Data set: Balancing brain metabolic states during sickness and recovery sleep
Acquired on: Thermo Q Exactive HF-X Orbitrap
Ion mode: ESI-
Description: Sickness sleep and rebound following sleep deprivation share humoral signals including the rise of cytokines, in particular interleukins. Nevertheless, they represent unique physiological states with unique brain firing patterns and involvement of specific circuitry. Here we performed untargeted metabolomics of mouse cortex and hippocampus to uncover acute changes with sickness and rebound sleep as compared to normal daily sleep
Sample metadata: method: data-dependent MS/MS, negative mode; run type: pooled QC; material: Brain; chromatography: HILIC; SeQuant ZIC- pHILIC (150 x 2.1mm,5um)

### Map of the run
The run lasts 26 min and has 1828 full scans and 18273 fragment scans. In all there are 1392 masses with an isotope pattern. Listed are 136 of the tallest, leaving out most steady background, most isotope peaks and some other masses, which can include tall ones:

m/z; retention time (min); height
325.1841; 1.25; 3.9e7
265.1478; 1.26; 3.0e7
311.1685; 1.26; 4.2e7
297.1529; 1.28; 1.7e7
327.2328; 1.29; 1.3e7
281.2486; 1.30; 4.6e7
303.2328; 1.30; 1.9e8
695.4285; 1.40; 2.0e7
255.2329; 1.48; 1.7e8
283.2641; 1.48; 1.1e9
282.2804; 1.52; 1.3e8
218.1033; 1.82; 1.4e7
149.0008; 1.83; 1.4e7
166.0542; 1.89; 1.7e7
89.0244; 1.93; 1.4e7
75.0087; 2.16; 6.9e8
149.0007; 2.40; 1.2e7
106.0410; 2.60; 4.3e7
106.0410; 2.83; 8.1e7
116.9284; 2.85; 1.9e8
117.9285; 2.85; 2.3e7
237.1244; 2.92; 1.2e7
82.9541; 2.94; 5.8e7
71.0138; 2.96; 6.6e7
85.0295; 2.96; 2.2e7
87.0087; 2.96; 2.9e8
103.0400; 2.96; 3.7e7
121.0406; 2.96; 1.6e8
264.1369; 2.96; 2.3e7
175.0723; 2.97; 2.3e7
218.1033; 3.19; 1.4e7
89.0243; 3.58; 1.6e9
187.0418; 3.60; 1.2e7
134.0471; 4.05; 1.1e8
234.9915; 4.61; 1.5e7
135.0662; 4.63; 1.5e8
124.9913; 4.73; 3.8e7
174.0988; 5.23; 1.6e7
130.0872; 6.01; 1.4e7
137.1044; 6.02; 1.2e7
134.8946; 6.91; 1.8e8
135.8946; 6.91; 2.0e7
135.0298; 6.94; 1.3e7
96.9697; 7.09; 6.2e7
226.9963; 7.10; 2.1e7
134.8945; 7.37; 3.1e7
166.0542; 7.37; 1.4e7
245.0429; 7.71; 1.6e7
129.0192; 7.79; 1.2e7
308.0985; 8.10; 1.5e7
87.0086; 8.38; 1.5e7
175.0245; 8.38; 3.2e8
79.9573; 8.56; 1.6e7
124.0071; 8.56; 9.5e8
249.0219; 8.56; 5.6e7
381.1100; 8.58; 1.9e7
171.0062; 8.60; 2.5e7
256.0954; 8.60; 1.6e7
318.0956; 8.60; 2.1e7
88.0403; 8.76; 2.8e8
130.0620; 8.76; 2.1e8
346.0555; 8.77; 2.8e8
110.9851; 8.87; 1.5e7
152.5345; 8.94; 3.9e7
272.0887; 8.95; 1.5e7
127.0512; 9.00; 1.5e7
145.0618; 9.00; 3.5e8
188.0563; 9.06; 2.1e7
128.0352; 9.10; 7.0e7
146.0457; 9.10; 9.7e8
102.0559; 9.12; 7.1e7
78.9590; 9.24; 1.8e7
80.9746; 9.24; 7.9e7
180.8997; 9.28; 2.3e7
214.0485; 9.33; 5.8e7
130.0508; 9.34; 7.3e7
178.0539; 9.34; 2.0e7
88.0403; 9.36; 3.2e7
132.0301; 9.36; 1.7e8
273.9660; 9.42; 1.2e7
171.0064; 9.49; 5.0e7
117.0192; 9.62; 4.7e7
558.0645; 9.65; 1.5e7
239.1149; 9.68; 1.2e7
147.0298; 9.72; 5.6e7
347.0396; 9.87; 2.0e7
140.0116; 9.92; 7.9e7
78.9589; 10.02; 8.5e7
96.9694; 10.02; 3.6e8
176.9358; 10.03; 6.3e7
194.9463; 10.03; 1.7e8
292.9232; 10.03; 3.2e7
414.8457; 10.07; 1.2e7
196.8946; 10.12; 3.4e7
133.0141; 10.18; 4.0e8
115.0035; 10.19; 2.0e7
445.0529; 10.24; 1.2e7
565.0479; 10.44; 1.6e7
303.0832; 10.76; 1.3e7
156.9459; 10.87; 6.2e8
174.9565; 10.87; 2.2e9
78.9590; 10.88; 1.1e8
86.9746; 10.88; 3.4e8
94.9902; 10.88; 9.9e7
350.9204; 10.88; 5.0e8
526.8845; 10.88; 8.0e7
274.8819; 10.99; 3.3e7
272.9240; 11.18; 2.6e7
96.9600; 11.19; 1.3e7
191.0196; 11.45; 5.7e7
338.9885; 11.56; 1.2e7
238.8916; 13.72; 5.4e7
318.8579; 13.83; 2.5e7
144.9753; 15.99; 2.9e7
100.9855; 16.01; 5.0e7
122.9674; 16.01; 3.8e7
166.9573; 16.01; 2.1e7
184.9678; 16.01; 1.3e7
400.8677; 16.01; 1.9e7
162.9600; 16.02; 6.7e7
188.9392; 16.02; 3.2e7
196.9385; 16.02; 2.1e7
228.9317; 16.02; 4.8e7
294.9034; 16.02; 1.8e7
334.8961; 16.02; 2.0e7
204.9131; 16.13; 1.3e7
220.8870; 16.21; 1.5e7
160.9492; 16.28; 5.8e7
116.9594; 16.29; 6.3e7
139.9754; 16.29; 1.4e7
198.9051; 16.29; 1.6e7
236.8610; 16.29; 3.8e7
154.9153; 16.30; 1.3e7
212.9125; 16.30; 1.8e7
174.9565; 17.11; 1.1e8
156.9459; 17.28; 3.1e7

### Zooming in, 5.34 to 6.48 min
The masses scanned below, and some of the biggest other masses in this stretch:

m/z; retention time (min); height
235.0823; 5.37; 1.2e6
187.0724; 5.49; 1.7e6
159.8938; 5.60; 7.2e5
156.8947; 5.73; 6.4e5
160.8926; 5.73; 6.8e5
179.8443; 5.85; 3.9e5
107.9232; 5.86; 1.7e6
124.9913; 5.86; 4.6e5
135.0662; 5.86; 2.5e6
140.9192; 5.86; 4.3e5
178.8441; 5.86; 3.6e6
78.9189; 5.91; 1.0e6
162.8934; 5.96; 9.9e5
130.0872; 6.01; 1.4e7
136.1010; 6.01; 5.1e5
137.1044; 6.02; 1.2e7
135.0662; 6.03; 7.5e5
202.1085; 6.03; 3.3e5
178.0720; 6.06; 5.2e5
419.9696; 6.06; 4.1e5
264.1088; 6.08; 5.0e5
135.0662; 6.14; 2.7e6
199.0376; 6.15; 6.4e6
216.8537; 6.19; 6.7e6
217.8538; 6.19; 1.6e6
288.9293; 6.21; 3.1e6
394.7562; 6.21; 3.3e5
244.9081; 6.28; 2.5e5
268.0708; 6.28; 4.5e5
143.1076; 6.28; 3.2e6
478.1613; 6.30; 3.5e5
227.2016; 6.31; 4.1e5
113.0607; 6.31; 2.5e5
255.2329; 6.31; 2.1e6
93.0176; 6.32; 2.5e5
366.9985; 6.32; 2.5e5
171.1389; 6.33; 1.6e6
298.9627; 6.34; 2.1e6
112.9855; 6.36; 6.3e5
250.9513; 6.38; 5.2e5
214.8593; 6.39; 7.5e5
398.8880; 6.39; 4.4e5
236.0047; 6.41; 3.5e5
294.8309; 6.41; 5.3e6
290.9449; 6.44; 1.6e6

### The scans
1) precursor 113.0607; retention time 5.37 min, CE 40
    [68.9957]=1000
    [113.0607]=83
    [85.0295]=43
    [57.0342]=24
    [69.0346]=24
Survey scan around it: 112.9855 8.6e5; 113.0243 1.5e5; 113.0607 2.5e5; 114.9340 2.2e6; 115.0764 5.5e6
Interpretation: Likely formula C6H10O2 ([M-H]-, ion C6H9O2-). Some main peaks are unassigned, so the spectrum may be mixed. The spectrum may be mixed.

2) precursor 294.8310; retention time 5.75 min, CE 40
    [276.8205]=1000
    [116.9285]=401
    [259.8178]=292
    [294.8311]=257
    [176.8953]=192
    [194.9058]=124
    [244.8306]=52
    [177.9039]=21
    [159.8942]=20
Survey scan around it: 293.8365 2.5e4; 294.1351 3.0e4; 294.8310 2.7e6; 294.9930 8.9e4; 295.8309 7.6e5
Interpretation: Reads as inorganic or metal-containing ion.

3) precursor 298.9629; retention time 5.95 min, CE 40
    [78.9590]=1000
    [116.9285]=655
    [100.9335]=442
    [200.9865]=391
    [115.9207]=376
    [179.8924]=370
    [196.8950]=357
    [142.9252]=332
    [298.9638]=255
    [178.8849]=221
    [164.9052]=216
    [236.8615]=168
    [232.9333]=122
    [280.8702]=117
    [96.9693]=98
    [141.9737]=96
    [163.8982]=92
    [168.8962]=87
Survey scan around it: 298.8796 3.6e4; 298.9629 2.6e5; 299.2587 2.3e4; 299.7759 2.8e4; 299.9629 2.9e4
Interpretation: Reads as inorganic or metal-containing ion.

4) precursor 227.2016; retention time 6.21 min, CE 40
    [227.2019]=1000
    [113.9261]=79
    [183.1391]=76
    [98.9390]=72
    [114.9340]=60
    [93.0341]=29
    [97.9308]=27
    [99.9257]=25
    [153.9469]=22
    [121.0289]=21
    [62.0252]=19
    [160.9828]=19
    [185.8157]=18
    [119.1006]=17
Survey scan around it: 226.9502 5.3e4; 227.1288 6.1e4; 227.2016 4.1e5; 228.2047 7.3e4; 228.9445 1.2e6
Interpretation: Likely formula C14H28O2 ([M-H]-, ion C14H27O2-).

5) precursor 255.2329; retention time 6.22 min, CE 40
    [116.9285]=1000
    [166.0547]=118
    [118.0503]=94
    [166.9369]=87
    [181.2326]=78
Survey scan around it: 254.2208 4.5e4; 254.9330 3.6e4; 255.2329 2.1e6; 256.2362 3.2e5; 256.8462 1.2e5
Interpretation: Best ion formula, uncertain: C16H31O2-. Some main peaks are unassigned, so the spectrum may be mixed.

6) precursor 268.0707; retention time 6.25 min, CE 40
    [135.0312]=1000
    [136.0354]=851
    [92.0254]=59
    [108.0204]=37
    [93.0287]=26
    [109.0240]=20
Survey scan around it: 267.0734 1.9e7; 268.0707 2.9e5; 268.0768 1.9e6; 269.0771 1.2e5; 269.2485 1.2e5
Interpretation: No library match. No formula scored well. The spectrum may be mixed.

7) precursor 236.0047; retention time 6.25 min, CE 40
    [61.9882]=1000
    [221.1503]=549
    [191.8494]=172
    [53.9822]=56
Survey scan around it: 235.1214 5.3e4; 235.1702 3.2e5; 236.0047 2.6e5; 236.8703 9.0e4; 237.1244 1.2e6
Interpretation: Best ion formula, uncertain: C6H6NO9-.

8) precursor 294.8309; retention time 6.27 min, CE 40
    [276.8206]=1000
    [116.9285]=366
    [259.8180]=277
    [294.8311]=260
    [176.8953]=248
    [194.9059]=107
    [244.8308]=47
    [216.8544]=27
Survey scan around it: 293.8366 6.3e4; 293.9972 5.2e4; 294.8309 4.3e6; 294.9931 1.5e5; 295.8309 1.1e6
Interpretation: Reads as inorganic or metal-containing ion.

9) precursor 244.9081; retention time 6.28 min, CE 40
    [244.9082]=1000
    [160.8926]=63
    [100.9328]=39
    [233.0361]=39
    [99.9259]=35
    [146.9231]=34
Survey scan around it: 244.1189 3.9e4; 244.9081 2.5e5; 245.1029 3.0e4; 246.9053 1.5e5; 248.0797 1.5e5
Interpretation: Best ion formula, uncertain: C8Cl3N2O-.

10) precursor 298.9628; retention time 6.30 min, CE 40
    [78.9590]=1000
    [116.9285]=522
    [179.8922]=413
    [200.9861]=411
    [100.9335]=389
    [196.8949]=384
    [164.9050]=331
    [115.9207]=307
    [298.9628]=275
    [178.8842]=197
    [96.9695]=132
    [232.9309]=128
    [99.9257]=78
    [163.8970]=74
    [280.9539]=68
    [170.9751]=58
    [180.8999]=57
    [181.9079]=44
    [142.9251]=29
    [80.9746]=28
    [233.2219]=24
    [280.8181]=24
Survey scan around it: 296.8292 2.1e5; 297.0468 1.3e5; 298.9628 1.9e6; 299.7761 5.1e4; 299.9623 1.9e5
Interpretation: Reads as inorganic or metal-containing ion.

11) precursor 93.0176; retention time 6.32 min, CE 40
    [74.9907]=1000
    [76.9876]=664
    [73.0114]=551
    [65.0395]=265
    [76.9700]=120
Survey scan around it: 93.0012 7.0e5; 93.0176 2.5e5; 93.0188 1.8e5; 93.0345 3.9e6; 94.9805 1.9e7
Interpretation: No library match. No formula scored well. Precursor loses HF to 73.0114. The spectrum may be mixed.

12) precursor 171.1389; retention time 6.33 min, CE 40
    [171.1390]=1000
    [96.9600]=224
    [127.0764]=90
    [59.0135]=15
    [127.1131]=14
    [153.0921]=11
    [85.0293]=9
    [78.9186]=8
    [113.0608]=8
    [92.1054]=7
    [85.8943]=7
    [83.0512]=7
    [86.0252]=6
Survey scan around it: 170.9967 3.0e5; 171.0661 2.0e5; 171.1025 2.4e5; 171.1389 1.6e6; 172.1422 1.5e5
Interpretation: Likely formula C10H20O2 ([M-H]-, ion C10H19O2-).

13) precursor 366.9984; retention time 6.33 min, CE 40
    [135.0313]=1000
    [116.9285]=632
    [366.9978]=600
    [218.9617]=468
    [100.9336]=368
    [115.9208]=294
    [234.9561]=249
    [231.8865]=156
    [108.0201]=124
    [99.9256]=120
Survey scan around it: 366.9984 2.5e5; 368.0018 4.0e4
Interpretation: Reads as inorganic or metal-containing ion.

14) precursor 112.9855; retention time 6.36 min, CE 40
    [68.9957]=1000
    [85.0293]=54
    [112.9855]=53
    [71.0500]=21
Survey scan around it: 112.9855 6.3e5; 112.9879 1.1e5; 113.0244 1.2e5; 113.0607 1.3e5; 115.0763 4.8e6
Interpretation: Likely Trifluoroacetic acid, O=C(O)C(F)(F)F (C2HF3O2, [M-H]-). Likely class: Carboxylic acids and derivatives. A better scan would help confirm this.
Structure candidates for C2HF3O2 [M-H]-, most likely first: Trifluoroacetic acid, O=C(O)C(F)(F)F: 0.77; none of these: 0.23
Annotated peaks: m/z 68.9957 CF3- (CO2 lost); m/z 112.9855 C2F3O2- (precursor)

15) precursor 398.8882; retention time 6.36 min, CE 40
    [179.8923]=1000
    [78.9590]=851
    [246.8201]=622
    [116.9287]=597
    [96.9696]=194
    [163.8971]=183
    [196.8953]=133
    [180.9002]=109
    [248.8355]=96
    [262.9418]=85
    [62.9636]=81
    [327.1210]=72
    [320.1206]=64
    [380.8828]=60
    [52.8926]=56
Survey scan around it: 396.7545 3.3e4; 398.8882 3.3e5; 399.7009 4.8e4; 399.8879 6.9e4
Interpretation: Reads as inorganic or metal-containing ion.

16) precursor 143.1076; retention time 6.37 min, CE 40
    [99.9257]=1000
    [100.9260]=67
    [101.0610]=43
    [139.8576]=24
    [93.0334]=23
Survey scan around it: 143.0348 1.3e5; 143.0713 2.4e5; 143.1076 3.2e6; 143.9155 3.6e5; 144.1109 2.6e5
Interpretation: Likely formula C8H16O2 ([M-H]-, ion C8H15O2-). Some main peaks are unassigned, so the spectrum may be mixed.

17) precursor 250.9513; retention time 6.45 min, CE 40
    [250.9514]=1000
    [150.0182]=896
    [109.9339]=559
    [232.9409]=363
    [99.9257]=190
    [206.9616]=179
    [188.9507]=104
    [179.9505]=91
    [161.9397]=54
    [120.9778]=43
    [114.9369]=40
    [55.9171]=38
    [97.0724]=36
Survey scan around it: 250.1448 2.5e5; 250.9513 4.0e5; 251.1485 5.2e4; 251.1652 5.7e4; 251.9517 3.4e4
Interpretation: Reads as inorganic or metal-containing ion.

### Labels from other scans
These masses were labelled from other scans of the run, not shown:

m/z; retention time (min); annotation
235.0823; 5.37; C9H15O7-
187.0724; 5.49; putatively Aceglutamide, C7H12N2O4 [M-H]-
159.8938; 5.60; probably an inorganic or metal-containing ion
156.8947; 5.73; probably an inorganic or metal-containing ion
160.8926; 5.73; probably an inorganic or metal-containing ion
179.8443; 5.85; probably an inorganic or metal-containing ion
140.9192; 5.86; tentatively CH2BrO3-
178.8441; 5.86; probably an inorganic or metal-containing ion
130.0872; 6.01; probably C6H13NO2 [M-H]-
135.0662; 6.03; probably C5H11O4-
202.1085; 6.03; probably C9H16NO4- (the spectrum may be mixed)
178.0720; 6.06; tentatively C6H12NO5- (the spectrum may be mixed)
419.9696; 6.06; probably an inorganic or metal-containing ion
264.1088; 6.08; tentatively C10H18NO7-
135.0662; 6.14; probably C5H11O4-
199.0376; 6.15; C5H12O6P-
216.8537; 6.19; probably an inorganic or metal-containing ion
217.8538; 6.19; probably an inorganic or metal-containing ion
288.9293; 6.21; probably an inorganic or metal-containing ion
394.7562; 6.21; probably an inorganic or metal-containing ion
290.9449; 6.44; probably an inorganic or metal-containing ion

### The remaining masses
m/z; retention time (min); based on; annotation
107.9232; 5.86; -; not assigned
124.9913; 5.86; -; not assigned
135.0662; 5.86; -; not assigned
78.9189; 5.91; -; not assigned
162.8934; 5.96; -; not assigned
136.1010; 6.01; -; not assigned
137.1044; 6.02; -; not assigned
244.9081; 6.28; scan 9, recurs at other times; tentatively C8Cl3N2O- (perhaps background, or a peak's tail)
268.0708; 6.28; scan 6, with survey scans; probably an isotope peak of 267.0734
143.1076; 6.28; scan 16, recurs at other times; probably C8H16O2 [M-H]- (the spectrum may be mixed) (perhaps background, or a peak's tail)
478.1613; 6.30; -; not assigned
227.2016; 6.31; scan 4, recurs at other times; probably C14H28O2 [M-H]- (perhaps background, or a peak's tail)
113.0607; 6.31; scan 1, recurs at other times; probably C6H10O2 [M-H]- (the spectrum may be mixed) (perhaps background, or a peak's tail)
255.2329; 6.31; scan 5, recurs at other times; tentatively C16H31O2- (the spectrum may be mixed) (perhaps background, or a peak's tail)
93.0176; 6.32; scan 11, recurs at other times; not assigned (perhaps background, or a peak's tail)
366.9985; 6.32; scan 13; probably an inorganic or metal-containing ion
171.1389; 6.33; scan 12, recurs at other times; probably C10H20O2 [M-H]- (perhaps background, or a peak's tail)
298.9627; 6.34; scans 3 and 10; probably an inorganic or metal-containing ion
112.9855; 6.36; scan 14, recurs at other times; likely Trifluoroacetic acid, C2HF3O2 [M-H]-, usually a lab contaminant (perhaps background, or a peak's tail)
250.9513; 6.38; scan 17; probably an inorganic or metal-containing ion
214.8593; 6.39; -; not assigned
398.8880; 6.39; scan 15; probably an inorganic or metal-containing ion
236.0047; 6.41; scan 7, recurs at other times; tentatively C6H6NO9- (perhaps background, or a peak's tail)
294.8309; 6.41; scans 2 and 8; probably an inorganic or metal-containing ion